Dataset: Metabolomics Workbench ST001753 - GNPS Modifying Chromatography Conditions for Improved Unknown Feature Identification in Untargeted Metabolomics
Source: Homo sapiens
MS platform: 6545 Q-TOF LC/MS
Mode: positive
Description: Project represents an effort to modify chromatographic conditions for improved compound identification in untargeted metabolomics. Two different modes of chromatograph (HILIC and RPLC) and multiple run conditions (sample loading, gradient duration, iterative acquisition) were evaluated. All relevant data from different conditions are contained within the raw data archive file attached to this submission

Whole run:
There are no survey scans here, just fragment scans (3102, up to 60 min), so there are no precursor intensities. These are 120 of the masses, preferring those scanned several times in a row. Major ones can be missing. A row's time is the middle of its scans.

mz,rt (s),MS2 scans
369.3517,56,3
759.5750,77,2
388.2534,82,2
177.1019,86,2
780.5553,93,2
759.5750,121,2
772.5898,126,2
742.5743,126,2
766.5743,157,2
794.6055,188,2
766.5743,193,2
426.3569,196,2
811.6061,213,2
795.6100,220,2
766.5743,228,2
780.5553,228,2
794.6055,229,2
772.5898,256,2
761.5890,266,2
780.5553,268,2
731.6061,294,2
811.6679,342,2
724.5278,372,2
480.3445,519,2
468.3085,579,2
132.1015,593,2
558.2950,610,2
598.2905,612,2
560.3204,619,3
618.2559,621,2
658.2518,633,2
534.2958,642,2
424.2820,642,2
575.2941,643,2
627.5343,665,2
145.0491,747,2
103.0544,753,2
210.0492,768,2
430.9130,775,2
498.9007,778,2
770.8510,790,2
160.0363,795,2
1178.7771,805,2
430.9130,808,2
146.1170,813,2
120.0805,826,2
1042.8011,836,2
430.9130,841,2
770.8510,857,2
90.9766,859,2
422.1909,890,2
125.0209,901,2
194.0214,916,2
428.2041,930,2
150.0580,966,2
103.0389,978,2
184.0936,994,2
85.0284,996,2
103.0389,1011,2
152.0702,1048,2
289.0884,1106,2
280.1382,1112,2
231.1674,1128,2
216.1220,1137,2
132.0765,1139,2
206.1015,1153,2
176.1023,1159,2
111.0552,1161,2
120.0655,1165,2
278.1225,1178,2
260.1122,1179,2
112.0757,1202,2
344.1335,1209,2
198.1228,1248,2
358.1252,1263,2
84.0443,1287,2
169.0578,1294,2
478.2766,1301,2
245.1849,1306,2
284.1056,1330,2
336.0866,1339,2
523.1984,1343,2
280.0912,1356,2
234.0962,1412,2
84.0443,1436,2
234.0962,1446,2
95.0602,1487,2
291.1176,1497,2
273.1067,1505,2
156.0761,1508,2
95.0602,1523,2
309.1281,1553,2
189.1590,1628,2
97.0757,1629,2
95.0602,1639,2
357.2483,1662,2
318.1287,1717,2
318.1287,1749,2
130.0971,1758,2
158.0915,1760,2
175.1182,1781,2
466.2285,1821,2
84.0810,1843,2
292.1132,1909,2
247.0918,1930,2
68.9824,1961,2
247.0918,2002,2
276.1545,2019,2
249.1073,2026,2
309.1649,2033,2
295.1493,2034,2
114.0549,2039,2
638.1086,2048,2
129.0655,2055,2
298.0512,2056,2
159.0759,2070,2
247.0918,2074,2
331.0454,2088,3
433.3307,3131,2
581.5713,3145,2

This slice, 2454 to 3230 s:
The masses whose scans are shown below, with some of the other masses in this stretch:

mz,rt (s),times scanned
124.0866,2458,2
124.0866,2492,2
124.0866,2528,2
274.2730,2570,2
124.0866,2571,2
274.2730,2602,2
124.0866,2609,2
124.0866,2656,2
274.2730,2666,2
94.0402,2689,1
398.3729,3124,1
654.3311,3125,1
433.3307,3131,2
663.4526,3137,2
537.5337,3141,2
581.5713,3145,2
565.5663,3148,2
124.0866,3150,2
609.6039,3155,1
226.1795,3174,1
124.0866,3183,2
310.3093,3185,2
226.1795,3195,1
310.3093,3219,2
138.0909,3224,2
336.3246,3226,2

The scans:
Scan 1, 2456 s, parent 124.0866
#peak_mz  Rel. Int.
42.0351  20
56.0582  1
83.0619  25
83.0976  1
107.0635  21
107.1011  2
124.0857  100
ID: Composition C6H10N3+; not identified further.

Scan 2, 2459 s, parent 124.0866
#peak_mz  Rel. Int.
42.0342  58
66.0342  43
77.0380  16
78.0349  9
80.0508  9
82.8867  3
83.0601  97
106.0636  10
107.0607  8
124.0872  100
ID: Composition C6H10N3+; not identified further.

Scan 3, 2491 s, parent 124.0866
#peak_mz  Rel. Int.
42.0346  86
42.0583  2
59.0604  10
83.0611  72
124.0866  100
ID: Composition C6H10N3+; not identified further.

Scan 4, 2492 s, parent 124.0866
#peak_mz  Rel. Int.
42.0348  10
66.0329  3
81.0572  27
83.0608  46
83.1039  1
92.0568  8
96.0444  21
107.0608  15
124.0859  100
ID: Fragments: 107.0608 C6H7N2+, 83.0608 C4H7N2+, 66.0329 C4H4N+, 42.0348 C2H4N+. Composition C6H10N3+; not identified further. Class: Diazines.

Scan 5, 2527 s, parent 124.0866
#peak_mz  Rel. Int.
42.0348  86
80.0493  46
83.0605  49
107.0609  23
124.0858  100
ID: Composition C6H10N3+; not identified further.

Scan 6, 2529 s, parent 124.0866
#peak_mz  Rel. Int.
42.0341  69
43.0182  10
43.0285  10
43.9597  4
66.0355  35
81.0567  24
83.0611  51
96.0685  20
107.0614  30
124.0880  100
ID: Composition C6H10N3+; not identified further.

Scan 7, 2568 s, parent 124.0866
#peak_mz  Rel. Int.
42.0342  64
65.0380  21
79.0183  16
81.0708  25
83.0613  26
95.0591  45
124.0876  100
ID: Composition C6H10N3+; not identified further.

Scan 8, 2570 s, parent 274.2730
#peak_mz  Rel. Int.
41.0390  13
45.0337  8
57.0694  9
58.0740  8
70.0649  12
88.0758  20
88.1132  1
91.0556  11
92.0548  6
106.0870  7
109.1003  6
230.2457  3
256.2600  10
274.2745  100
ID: Composition C16H36NO2+; not identified further.

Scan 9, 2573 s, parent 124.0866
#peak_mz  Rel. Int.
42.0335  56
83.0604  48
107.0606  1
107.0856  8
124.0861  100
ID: Composition C6H10N3+; not identified further.

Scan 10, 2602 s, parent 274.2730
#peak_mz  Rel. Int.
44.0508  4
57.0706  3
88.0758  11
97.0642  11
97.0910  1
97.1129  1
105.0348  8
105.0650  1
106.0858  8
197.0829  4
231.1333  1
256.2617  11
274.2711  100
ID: Composition C16H36NO2+; not identified further. Class: Fatty Acyls.

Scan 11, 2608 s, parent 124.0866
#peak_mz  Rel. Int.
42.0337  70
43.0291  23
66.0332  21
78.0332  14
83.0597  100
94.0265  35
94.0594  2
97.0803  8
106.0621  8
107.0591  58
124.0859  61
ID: Assigned ions: 107.0591 C6H7N2+, 83.0597 C4H7N2+, 42.0337 C2H4N+. Composition C6H10N3+; not identified further.

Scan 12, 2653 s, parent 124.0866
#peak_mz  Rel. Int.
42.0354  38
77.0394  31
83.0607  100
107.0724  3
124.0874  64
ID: Composition C6H10N3+; not identified further. Class: Organonitrogen compounds.

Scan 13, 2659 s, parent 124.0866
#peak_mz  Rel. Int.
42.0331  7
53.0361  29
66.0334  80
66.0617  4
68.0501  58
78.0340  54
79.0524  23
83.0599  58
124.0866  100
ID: Fragments: 83.0599 C4H7N2+, 68.0501 C4H6N+, 66.0334 C4H4N+. Composition C6H10N3+; not identified further.

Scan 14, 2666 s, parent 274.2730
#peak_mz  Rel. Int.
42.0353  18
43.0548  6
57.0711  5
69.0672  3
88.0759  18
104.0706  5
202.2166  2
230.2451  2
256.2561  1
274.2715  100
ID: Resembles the [M+H]+ spectrum of 2,2'-(Tetradecylimino)diethanol (CCCCCCCCCCCCCCN(CCO)CCO, m/z 302.3054); the precursor differs by -C2H4. Ion C16H36NO2+, neutral C16H35NO2. Likely change: C2H4 fewer (chain two carbons shorter). Treat the relationship as a lead only.

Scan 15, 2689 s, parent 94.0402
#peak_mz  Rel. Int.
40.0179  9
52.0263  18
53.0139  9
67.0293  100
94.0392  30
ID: Assigned product ions: 67.0293 C3H3N2+, 40.0179 C2H2N+. Likely formula C4H3N3 ([M+H]+, ion C4H4N3+).

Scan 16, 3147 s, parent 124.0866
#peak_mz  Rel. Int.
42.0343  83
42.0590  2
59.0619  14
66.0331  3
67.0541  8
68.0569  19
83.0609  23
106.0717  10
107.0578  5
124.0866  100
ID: Assigned ions: 83.0609 C4H7N2+, 67.0541 C5H7+, 59.0619 C2H7N2+, 42.0343 C2H4N+. Likely formula C6H9N3 ([M+H]+, ion C6H10N3+).
Ranked candidates for C6H9N3 [M+H]+:
2,4,6-trimethyl-1,3,5-triazine, Cc1nc(C)nc(C)n1 0.31
not listed 0.69

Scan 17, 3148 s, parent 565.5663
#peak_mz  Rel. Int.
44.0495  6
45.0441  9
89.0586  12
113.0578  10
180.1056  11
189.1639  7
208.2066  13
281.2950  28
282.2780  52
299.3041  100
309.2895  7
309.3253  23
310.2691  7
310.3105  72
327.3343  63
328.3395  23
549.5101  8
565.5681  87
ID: Tentatively N-[2-(hexadecanoylamino)ethyl]octadecanamide, CCCCCCCCCCCCCCCCCC(=O)NCCNC(=O)CCCCCCCCCCCCCCC or a related isomer (C36H72N2O2, [M+H]+).

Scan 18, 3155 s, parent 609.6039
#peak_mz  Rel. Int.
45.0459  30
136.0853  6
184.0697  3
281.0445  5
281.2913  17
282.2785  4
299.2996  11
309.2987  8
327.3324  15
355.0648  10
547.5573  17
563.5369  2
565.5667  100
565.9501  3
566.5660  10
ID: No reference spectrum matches. Candidate ion formulas, none certain: C42H77N2+, score 0.12.

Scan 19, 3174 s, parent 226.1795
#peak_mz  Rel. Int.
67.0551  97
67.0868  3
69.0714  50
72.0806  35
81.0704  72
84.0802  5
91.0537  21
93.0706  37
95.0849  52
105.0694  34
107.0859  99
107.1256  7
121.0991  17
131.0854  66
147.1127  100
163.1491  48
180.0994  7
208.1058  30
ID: Composition C13H24NO2+; not identified further.

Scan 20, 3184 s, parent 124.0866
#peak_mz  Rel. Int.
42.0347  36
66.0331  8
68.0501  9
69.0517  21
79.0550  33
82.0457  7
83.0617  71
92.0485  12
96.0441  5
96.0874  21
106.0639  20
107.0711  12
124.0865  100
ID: Composition C6H10N3+; not identified further.

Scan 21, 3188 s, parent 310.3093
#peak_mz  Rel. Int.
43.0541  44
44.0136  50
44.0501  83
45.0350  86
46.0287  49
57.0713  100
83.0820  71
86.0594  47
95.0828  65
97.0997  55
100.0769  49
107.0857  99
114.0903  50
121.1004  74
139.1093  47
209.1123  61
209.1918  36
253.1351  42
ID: Ion formula probably C20H40NO+. This scan alone may not settle the call.

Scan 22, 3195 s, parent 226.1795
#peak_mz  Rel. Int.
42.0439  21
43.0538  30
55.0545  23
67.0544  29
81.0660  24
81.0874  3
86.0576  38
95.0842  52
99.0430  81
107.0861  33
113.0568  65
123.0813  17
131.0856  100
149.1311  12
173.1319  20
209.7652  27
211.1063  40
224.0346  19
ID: Fragments: 131.0856 C10H11+, 99.0430 C5H7O2+. Ion formula probably C13H24NO2+.

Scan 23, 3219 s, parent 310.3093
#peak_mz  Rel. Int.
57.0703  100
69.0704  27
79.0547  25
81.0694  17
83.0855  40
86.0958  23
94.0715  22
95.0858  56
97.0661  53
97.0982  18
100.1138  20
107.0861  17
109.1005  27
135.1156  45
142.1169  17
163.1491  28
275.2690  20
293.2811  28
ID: A weak lead: FA 20:1 amide, C20H39NO, [M+H]+.

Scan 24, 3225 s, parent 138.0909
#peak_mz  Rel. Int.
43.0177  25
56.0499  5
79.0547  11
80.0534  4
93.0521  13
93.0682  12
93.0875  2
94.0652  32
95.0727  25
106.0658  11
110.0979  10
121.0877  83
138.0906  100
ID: Fragment formulas: 106.0658 C7H8N+, 94.0652 C6H8N+, 79.0547 C6H7+, 56.0499 C3H6N+, 43.0177 C2H3O+. Likely formula C8H11NO ([M+H]+, ion C8H12NO+).
Ranked candidates:
2,4,6-Trimethylpyridine 1-oxide, Cc1cc(C)[n+]([O-])c(C)c1 as [M+H]+ 0.25
1-hydroxy-2,4,5-trimethylpyridin-1-ium, Cc1cc(C)[n+](O)cc1C as [M]+ 0.13
1-hydroxy-2,3,6-trimethylpyridin-1-ium, Cc1ccc(C)[n+](O)c1C as [M]+ 0.09
1-hydroxy-2,3,4-trimethylpyridin-1-ium, Cc1cc[n+](O)c(C)c1C as [M]+ 0.07
2,3,5-trimethyl-1-oxidopyridin-1-ium, Cc1cc(C)c(C)[n+]([O-])c1 as [M+H]+ 0.04
not listed 0.42

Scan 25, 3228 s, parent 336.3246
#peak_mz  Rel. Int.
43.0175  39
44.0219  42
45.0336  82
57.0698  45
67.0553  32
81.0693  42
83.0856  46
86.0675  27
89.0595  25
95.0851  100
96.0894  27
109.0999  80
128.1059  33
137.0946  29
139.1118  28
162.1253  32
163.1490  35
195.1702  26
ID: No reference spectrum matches. Candidate ion formulas, none certain: C22H42NO+, score 0.69. The first would be C22H41NO as [M+H]+. By mass alone: 163.1490 C12H19+, 83.0856 C6H11+, 57.0698 C4H9+, 45.0336 C2H5O+, 43.0175 C2H3O+.

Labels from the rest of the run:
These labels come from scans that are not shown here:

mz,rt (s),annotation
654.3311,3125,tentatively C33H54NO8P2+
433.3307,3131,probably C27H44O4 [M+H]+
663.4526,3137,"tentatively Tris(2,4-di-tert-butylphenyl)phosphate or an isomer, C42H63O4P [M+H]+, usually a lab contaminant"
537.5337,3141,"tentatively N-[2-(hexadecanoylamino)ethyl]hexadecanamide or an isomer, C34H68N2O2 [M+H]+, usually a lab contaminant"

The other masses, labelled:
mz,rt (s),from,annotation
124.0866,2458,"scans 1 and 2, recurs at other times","C6H10N3+ (perhaps background, or a peak's tail)"
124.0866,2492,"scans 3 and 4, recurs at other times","C6H10N3+ (perhaps background, or a peak's tail)"
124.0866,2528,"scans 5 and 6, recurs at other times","C6H10N3+ (perhaps background, or a peak's tail)"
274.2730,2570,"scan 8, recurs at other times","C16H36NO2+ (perhaps background, or a peak's tail)"
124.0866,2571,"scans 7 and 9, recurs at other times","C6H10N3+ (perhaps background, or a peak's tail)"
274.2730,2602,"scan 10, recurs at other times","C16H36NO2+ (perhaps background, or a peak's tail)"
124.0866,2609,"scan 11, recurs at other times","C6H10N3+ (perhaps background, or a peak's tail)"
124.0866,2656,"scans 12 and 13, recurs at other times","C6H10N3+ (perhaps background, or a peak's tail)"
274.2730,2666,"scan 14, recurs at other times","probably C16H35NO2 [M+H]+ (perhaps background, or a peak's tail)"
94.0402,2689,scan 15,probably C4H3N3 [M+H]+
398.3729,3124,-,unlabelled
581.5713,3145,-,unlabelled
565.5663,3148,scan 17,"tentatively N-[2-(hexadecanoylamino)ethyl]octadecanamide or an isomer, C36H72N2O2 [M+H]+, usually a lab contaminant"
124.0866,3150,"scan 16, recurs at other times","probably C6H9N3 [M+H]+ (perhaps background, or a peak's tail)"
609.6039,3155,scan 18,unlabelled
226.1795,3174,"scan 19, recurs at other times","C13H24NO2+ (perhaps background, or a peak's tail)"
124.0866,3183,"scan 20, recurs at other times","probably C6H10N3+ (perhaps background, or a peak's tail)"
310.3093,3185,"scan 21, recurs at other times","tentatively C20H40NO+ (perhaps background, or a peak's tail)"
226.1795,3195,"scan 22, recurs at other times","tentatively C13H24NO2+ (perhaps background, or a peak's tail)"
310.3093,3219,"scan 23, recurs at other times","tentatively FA 20:1 amide, C20H39NO [M+H]+ (perhaps background, or a peak's tail)"
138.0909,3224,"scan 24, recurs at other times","probably C8H11NO [M+H]+ (perhaps background, or a peak's tail)"
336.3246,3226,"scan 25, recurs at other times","unlabelled (perhaps background, or a peak's tail)"